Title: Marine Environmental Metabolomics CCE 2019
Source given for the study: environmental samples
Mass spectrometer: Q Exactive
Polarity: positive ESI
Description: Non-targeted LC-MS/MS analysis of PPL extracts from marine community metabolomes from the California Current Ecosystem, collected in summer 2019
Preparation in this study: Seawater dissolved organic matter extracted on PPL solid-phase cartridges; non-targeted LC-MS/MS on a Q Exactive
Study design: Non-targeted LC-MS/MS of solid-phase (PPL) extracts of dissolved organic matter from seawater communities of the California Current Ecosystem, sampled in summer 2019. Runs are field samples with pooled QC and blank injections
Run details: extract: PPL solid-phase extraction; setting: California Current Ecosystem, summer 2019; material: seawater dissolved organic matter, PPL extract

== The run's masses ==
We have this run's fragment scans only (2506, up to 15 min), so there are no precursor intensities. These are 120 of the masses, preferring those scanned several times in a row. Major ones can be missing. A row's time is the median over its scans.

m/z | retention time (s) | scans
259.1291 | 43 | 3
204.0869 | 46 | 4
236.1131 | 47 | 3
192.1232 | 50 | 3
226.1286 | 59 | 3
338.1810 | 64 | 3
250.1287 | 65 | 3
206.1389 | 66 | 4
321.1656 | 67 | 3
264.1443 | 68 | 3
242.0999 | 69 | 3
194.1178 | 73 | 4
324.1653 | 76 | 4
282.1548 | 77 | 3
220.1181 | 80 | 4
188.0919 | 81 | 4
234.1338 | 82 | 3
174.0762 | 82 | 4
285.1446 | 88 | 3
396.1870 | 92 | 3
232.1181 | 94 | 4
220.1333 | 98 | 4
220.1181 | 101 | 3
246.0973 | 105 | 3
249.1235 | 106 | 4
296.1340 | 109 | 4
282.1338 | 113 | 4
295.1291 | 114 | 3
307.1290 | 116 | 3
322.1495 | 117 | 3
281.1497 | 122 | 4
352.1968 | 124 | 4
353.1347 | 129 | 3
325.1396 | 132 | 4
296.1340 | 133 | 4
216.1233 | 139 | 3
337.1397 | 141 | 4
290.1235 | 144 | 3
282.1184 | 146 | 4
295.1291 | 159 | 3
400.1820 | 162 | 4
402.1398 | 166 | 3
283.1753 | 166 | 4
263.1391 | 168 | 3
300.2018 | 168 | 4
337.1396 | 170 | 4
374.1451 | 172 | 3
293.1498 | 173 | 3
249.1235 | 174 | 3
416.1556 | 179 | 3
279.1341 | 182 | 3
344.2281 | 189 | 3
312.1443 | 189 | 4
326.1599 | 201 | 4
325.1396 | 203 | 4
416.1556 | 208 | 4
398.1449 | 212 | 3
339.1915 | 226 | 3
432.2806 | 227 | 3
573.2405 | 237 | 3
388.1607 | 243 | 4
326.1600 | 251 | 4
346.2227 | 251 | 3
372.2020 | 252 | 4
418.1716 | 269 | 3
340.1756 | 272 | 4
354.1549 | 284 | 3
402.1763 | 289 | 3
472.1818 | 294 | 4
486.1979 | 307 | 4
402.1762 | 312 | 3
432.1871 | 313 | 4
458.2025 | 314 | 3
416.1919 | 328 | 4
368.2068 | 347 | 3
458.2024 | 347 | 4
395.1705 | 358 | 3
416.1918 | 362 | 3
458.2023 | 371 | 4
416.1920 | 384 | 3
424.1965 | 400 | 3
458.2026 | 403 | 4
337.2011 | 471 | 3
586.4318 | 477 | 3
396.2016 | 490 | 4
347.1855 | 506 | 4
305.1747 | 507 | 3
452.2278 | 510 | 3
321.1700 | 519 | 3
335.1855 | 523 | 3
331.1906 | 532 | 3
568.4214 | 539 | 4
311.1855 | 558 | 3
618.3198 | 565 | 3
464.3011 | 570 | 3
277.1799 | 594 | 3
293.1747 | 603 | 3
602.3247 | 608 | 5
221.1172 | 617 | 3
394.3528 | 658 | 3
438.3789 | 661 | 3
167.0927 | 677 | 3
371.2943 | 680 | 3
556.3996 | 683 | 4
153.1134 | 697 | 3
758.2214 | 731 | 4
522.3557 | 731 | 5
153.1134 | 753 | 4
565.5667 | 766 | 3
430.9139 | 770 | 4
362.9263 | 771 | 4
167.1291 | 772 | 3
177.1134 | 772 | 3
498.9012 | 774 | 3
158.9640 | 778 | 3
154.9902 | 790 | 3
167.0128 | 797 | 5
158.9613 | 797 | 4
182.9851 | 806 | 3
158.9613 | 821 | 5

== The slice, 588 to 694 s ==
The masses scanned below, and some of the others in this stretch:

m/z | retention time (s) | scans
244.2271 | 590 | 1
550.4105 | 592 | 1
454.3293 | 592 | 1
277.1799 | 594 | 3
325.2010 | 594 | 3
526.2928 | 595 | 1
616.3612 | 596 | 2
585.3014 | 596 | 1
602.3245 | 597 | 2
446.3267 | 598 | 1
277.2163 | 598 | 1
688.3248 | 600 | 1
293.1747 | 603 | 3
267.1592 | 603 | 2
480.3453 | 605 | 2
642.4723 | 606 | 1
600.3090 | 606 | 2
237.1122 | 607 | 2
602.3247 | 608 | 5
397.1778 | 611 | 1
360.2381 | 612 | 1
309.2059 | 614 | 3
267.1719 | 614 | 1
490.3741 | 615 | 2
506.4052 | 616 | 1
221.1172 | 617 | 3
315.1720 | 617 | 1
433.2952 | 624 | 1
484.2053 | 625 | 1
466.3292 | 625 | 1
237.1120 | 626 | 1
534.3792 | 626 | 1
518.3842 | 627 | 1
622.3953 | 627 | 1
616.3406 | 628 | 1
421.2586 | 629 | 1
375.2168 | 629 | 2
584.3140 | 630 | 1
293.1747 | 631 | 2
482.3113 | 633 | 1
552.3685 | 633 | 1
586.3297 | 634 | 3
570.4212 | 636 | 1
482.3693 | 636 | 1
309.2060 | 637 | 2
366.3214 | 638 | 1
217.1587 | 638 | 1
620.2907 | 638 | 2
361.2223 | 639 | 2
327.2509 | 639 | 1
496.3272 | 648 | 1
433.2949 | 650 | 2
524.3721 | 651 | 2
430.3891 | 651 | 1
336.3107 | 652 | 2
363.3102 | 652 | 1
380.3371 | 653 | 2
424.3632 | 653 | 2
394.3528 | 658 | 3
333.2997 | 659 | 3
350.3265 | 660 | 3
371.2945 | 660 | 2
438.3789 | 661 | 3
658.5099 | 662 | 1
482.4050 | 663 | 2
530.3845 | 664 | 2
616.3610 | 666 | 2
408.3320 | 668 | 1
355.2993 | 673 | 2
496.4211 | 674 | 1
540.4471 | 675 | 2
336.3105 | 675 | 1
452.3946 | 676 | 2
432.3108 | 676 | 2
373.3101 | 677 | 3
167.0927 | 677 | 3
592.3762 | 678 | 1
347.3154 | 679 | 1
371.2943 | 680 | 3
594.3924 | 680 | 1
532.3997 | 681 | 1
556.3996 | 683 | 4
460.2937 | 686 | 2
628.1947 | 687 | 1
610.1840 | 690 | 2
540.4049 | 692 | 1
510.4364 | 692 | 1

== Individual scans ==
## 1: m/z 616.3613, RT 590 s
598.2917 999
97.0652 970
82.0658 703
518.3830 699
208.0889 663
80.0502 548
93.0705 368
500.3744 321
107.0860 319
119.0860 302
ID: Tentative composition C31H55NO9P+. This ion alone may not settle the call.
Annotated peaks: 119.0860: C9H11+; 107.0860: C8H11+; 97.0652: C6H9O+; 93.0705: C7H9+; 82.0658: C5H8N+; 80.0502: C5H6N+

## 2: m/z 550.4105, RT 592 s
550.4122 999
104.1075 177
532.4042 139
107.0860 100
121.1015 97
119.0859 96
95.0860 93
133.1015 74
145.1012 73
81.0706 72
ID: Small ions: 121.1015 C9H13+, 119.0859 C9H11+, 107.0860 C8H11+, 104.1075 C5H14NO+, 95.0860 C7H11+, 81.0706 C6H9+. Possible markers: 104.1075 (choline). No confident formula. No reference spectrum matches.

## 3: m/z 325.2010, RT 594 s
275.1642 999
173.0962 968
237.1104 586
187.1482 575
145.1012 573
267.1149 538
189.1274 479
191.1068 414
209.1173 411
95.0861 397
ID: Likely formula C18H28O5 ([M+H]+, ion C18H29O5+).
Annotated peaks: 275.1642: C17H23O3+; 209.1173: C12H17O3+; 191.1068: C12H15O2+; 189.1274: C13H17O+; 187.1482: C14H19+; 173.0962: C12H13O+; 95.0861: C7H11+

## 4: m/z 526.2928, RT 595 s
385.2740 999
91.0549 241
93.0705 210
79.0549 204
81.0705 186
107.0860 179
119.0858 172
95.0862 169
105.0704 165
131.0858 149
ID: The ion is C27H45NO7P+.
Annotated peaks: 385.2740: C25H37O3+; 131.0858: C10H11+; 119.0858: C9H11+; 107.0860: C8H11+; 105.0704: C8H9+; 95.0862: C7H11+; 93.0705: C7H9+; 91.0549: C7H7+; 81.0705: C6H9+; 79.0549: C6H7+

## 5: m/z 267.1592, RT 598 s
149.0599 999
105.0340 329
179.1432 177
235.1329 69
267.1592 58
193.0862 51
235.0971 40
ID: [M+H]+ of C15H22O4; a weak lead is 2-(2-butoxyethoxy)ethyl benzoate, CCCCOCCOCCOC(=O)c1ccccc1 or something close to it. Class: Benzene and substituted derivatives.
Annotated peaks: 267.1592: C15H23O4+ precursor; 235.1329: C14H19O3+ (CH4O lost); 193.0862: C11H13O3+ (C4H10O lost); 179.1432: C12H19O+ (C3H4O3 lost); 149.0599: C9H9O2+; 105.0340: C7H5O+
Possible structures for C15H22O4 [M+H]+ (probability): 2-(2-butoxyethoxy)ethyl benzoate, CCCCOCCOCCOC(=O)c1ccccc1 (0.26); none of these (0.74)

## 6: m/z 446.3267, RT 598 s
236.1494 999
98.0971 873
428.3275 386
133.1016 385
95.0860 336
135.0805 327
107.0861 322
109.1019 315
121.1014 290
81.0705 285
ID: The ion is C27H44NO4+.
Annotated peaks: 135.0805: C9H11O+; 121.1014: C9H13+; 109.1019: C8H13+; 107.0861: C8H11+; 98.0971: C6H12N+; 95.0860: C7H11+; 81.0705: C6H9+

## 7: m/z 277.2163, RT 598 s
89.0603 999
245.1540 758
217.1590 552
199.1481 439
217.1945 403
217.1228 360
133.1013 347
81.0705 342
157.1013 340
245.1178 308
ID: The ion is C18H29O2+.
Annotated peaks: 217.1590: C15H21O+ (C3H8O lost); 199.1481: C15H19+; 81.0705: C6H9+

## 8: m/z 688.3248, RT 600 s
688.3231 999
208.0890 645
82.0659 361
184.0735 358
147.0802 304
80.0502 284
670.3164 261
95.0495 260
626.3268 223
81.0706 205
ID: Losses from the precursor: H2O to 670.3164. Small ions: 95.0495 C6H7O+, 81.0706 C6H9+, 80.0502 C5H6N+. No confident formula. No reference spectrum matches.

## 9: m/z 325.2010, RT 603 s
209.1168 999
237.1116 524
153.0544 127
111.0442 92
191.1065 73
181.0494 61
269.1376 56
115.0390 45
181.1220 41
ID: The ion is C18H29O5+. This scan alone may not settle the call.

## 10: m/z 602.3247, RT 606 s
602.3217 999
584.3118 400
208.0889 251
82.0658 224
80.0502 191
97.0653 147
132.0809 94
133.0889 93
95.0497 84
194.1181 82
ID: Small ions: 132.0809 C9H10N+, 97.0653 C6H9O+, 95.0497 C6H7O+, 82.0658 C5H8N+, 80.0502 C5H6N+. No confident formula. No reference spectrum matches.

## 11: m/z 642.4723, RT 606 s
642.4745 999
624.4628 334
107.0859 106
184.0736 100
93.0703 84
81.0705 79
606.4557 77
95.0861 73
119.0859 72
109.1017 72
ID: The ion is C39H64NO6+.
Annotated peaks: 642.4745: C39H64NO6+ precursor; 624.4628: C39H62NO5+ (H2O lost); 119.0859: C9H11+; 109.1017: C8H13+; 107.0859: C8H11+; 95.0861: C7H11+; 93.0703: C7H9+; 81.0705: C6H9+

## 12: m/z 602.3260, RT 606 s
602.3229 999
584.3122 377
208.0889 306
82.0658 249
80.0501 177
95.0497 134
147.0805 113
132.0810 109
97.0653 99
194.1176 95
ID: Small ions: 147.0805 C10H11O+, 132.0810 C9H10N+, 97.0653 C6H9O+, 95.0497 C6H7O+, 82.0658 C5H8N+, 80.0501 C5H6N+. No confident formula. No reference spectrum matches.

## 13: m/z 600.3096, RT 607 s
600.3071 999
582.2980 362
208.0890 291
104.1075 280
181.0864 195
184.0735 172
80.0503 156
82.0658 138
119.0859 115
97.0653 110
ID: Small ions: 119.0859 C9H11+, 104.1075 C5H14NO+, 97.0653 C6H9O+, 82.0658 C5H8N+. Possible markers: 104.1075 (choline). No confident formula. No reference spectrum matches.

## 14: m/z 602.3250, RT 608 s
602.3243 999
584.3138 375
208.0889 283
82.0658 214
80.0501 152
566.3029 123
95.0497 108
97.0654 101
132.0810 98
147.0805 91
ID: Small ions: 147.0805 C10H11O+, 132.0810 C9H10N+, 97.0654 C6H9O+, 95.0497 C6H7O+, 82.0658 C5H8N+, 80.0501 C5H6N+. No confident formula. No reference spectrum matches.

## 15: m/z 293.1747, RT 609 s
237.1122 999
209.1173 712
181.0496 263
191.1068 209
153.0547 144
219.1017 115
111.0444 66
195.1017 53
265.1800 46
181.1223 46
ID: Likely formula C17H24O4 ([M+H]+, ion C17H25O4+).
Annotated peaks: 265.1800: C16H25O3+ (CO lost); 237.1122: C13H17O4+ (C4H8 lost); 219.1017: C13H15O3+ (C4H10O lost); 209.1173: C12H17O3+ (C5H8O lost); 195.1017: C11H15O3+ (C6H10O lost); 191.1068: C12H15O2+; 181.1223: C11H17O2+; 181.0496: C9H9O4+; 153.0547: C8H9O3+; 111.0444: C6H7O2+

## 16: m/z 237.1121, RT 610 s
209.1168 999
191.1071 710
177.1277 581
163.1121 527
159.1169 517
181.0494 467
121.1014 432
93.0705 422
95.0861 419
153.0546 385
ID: The ion is C13H17O4+. This scan alone may not settle the call.
Annotated peaks: 191.1071: C12H15O2+ (CH2O2 lost); 181.0494: C9H9O4+ (C4H8 lost); 163.1121: C11H15O+ (C2H2O3 lost); 159.1169: C12H15+ (CH2O4 lost); 153.0546: C8H9O3+ (C5H8O lost); 121.1014: C9H13+; 95.0861: C7H11+; 93.0705: C7H9+

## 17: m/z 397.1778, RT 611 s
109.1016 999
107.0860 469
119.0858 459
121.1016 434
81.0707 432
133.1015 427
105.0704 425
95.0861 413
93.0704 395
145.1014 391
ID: Tentative composition C22H30KO4+.
Annotated peaks: 121.1016: C9H13+; 119.0858: C9H11+; 109.1016: C8H13+; 107.0860: C8H11+; 105.0704: C8H9+; 95.0861: C7H11+; 93.0704: C7H9+; 81.0707: C6H9+

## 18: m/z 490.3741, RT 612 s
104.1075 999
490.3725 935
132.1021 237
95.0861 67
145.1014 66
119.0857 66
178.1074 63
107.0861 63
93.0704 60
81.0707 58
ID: Tentative formulas, best first: C26H52NO7+ 0.78. Under C26H52NO7+: fragments: 178.1074 C7H16NO4+, 119.0857 C9H11+, 107.0861 C8H11+, 95.0861 C7H11+, 93.0704 C7H9+, 81.0707 C6H9+. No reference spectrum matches.

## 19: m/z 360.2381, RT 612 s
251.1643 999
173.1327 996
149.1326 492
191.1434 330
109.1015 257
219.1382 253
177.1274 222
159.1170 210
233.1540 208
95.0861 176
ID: Likely formula C18H30O6 ([M+NH4]+, ion C18H34NO6+).
Annotated peaks: 251.1643: C15H23O3+; 233.1540: C15H21O2+; 191.1434: C13H19O+; 177.1274: C12H17O+; 173.1327: C13H17+; 159.1170: C12H15+; 149.1326: C11H17+; 109.1015: C8H13+; 95.0861: C7H11+

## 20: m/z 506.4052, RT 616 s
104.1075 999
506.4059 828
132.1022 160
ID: Precursor ion composition C27H56NO7+; no structure assigned.

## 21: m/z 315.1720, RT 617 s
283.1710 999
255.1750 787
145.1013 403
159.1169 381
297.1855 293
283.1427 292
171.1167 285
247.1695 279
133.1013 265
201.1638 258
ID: Small ions: 159.1169 C12H15+. No confident formula. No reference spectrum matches.

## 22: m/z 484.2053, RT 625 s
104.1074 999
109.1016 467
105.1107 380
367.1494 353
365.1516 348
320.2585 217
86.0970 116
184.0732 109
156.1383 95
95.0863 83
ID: Small ions: 109.1016 C8H13+, 104.1074 C5H14NO+, 95.0863 C7H11+, 86.0970 C5H12N+. Possible markers: 104.1074 (choline). No confident formula. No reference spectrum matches.

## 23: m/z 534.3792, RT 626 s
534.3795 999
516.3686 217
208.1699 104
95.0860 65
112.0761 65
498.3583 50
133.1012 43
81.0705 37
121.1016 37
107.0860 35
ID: The ion is C31H52NO6+.
Annotated peaks: 534.3795: C31H52NO6+ precursor; 516.3686: C31H50NO5+ (H2O lost); 498.3583: C31H48NO4+ (2 H2O lost); 208.1699: C13H22NO+; 121.1016: C9H13+; 112.0761: C6H10NO+; 107.0860: C8H11+; 95.0860: C7H11+; 81.0705: C6H9+

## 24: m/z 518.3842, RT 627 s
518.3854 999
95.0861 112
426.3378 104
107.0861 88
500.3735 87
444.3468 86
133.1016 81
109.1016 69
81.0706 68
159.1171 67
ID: The ion is C31H52NO5+.
Annotated peaks: 518.3854: C31H52NO5+ precursor; 426.3378: C28H44NO2+ (C3H8O3 lost); 159.1171: C12H15+; 109.1016: C8H13+; 107.0861: C8H11+; 95.0861: C7H11+; 81.0706: C6H9+

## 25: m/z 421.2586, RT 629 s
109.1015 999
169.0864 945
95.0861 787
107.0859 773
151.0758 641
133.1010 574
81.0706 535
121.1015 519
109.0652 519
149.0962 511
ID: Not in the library, but it fragments like 5-[2-(furan-3-yl)ethyl]-8-hydroxy-5,6,8a-trimethyl-3,4,4a,6,7,8-hexahydronaphthalene-1-carboxylic acid (CC1CC(O)C2(C)C(C(=O)O)=CCCC2C1(C)CCc1ccoc1) offset by +88.0524 = +C4H8O2. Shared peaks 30, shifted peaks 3. Likely C24H36O6, observed as [M+H]+. The formula is firmer than the structure.
Annotated peaks: 169.0864: C9H13O3+; 151.0758: C9H11O2+; 149.0962: C10H13O+; 121.1015: C9H13+; 109.1015: C8H13+; 109.0652: C7H9O+; 107.0859: C8H11+; 95.0861: C7H11+; 81.0706: C6H9+

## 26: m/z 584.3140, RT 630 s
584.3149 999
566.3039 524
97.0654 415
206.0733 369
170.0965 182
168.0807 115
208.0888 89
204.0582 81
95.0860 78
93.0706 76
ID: Losses from the precursor: H2O to 566.3039. Small ions: 97.0654 C6H9O+, 95.0860 C7H11+, 93.0706 C7H9+. No confident formula. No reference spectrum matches.

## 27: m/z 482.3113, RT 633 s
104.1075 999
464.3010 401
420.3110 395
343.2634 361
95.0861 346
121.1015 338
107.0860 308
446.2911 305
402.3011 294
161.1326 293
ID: Tentative composition C26H44NO7+.
Annotated peaks: 464.3010: C26H42NO6+ (H2O lost); 446.2911: C26H40NO5+ (2 H2O lost); 420.3110: C25H42NO4+ (CH2O3 lost); 402.3011: C25H40NO3+ (CH4O4 lost); 343.2634: C23H35O2+; 161.1326: C12H17+; 121.1015: C9H13+; 107.0860: C8H11+; 104.1075: C5H14NO+; 95.0861: C7H11+

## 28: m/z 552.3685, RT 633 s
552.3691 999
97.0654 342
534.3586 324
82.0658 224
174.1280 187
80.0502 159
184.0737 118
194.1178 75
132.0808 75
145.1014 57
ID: Precursor ion composition C34H50NO5+; no structure assigned.
Annotated peaks: 552.3691: C34H50NO5+ precursor; 534.3586: C34H48NO4+ (H2O lost); 194.1178: C11H16NO2+; 174.1280: C12H16N+; 132.0808: C9H10N+; 97.0654: C6H9O+; 82.0658: C5H8N+; 80.0502: C5H6N+

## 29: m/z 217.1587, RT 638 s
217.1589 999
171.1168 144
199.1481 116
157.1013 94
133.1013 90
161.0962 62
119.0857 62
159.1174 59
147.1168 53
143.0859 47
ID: The ion is C15H21O+.
Annotated peaks: 217.1589: C15H21O+ precursor; 199.1481: C15H19+ (H2O lost); 171.1168: C13H15+ (C2H6O lost); 161.0962: C11H13O+ (C4H8 lost); 159.1174: C12H15+ (C3H6O lost); 157.1013: C12H13+ (C3H8O lost); 147.1168: C11H15+ (C4H6O lost); 143.0859: C11H11+ (C4H10O lost); 119.0857: C9H11+ (C6H10O lost)

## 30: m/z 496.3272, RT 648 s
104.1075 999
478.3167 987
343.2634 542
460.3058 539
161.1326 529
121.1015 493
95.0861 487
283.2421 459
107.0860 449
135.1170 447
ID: The ion is C27H46NO7+.
Annotated peaks: 478.3167: C27H44NO6+ (H2O lost); 343.2634: C23H35O2+; 283.2421: C21H31+; 161.1326: C12H17+; 135.1170: C10H15+; 121.1015: C9H13+; 107.0860: C8H11+; 104.1075: C5H14NO+; 95.0861: C7H11+

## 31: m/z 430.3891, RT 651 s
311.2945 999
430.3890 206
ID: The ion is C25H52NO4+.
Annotated peaks: 430.3890: C25H52NO4+ precursor; 311.2945: C20H39O2+

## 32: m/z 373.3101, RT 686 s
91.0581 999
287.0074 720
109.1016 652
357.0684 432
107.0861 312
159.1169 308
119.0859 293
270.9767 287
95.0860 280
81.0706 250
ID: Likely formula C25H40O2 ([M+H]+, ion C25H41O2+).
Annotated peaks: 159.1169: C12H15+; 119.0859: C9H11+; 109.1016: C8H13+; 107.0861: C8H11+; 95.0860: C7H11+; 81.0706: C6H9+

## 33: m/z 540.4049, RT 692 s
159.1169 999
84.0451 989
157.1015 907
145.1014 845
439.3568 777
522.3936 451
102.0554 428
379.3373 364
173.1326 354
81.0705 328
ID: Tentative composition C34H54NO4+.
Annotated peaks: 379.3373: C28H43+; 173.1326: C13H17+; 159.1169: C12H15+; 157.1015: C12H13+; 102.0554: C4H8NO2+; 84.0451: C4H6NO+; 81.0705: C6H9+

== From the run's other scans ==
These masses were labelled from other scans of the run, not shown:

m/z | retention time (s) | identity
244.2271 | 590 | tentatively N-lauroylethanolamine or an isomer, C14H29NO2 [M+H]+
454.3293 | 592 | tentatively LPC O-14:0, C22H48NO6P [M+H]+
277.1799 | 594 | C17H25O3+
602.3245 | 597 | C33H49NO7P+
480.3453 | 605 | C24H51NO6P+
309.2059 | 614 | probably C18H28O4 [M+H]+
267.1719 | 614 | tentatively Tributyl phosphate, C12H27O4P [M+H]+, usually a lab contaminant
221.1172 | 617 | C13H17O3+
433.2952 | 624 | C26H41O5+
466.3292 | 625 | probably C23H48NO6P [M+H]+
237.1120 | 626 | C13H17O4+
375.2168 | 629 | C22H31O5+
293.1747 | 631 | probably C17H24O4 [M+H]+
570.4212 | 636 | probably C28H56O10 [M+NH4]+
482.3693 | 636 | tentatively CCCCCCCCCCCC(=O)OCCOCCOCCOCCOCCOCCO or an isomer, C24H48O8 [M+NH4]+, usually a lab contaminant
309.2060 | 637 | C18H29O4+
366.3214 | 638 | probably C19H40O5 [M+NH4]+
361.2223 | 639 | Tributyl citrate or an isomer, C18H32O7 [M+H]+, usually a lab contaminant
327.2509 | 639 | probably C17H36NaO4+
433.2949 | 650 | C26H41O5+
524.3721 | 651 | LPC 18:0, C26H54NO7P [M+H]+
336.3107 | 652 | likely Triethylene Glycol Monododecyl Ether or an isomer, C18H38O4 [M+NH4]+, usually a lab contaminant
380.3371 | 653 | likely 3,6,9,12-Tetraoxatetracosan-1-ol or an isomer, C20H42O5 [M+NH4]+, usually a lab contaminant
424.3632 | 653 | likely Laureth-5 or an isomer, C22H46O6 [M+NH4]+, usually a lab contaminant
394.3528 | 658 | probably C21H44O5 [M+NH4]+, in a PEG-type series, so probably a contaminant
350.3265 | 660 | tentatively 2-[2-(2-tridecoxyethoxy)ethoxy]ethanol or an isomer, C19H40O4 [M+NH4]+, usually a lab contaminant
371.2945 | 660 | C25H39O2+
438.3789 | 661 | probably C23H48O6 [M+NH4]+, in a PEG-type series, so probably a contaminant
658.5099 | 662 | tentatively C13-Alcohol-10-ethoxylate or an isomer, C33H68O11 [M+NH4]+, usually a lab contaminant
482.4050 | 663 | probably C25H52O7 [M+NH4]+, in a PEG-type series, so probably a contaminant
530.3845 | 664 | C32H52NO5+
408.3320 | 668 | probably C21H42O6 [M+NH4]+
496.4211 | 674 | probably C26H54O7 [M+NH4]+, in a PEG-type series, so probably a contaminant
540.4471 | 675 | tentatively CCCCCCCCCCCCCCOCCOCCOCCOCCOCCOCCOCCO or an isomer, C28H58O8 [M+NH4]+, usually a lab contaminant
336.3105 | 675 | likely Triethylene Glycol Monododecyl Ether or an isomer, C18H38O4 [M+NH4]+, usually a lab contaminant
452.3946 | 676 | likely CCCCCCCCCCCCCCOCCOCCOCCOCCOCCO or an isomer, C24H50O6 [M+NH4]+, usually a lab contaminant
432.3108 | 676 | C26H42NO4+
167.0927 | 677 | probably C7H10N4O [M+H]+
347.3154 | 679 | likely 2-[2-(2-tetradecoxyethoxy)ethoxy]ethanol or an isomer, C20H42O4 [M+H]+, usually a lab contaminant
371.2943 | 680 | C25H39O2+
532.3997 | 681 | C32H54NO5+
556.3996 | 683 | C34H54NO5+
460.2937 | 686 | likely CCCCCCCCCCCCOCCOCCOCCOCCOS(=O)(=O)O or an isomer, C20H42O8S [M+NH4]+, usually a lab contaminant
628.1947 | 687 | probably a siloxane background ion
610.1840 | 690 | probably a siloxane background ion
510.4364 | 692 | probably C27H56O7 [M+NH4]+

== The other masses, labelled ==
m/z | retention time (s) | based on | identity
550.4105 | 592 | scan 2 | unknown
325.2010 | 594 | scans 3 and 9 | probably C18H28O5 [M+H]+
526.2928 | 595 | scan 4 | C27H45NO7P+
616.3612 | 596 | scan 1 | tentatively C31H55NO9P+
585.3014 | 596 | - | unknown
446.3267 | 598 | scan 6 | C27H44NO4+
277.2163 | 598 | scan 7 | C18H29O2+
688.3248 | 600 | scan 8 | unknown
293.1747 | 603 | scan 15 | probably C17H24O4 [M+H]+
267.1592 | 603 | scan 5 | tentatively 2-(2-butoxyethoxy)ethyl benzoate or an isomer, C15H22O4 [M+H]+, usually a lab contaminant
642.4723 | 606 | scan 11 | C39H64NO6+
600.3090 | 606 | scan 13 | unknown
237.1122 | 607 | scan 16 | probably C13H17O4+
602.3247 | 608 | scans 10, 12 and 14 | unknown
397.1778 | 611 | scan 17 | tentatively C22H30KO4+
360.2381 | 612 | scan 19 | probably C18H30O6 [M+NH4]+
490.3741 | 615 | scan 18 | unknown
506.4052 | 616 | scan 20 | C27H56NO7+
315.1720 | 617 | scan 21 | unknown
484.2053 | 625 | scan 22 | unknown
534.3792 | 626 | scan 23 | C31H52NO6+
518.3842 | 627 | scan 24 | C31H52NO5+
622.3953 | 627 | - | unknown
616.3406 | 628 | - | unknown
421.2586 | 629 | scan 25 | probably C24H36O6 [M+H]+
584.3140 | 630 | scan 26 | unknown
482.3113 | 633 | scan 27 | tentatively C26H44NO7+
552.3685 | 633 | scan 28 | C34H50NO5+
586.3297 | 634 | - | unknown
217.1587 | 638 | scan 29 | C15H21O+
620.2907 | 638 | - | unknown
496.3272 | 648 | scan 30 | C27H46NO7+
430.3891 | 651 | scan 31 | C25H52NO4+
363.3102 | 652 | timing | probably [M+H]+ of the molecule that gives 380.3371 (likely 3,6,9,12-Tetraoxatetracosan-1-ol or an isomer), usually a lab contaminant
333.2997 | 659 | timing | probably [M+H]+ of the molecule that gives 350.3265 (tentatively 2-[2-(2-tridecoxyethoxy)ethoxy]ethanol or an isomer), usually a lab contaminant
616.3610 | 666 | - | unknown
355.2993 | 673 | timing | probably [M+H-H2O]+ of the molecule that gives 373.3101 (C25H40O2)
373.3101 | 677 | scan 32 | probably C25H40O2 [M+H]+
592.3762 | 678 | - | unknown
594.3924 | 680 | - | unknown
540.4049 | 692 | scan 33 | tentatively C34H54NO4+

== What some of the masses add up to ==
- At 653 s, 2 masses probably come from one molecule, likely 3,6,9,12-Tetraoxatetracosan-1-ol or an isomer (C20H42O5), usually a lab contaminant: 380.3371 [M+NH4]+ and 363.3102 [M+H]+.
- At 660 s, 2 masses probably come from one molecule, tentatively 2-[2-(2-tridecoxyethoxy)ethoxy]ethanol or an isomer (C19H40O4), usually a lab contaminant: 350.3265 [M+NH4]+ and 333.2997 [M+H]+.
- At 677 s, 2 masses probably come from one molecule, C25H40O2: 373.3101 [M+H]+ and 355.2993 [M+H-H2O]+.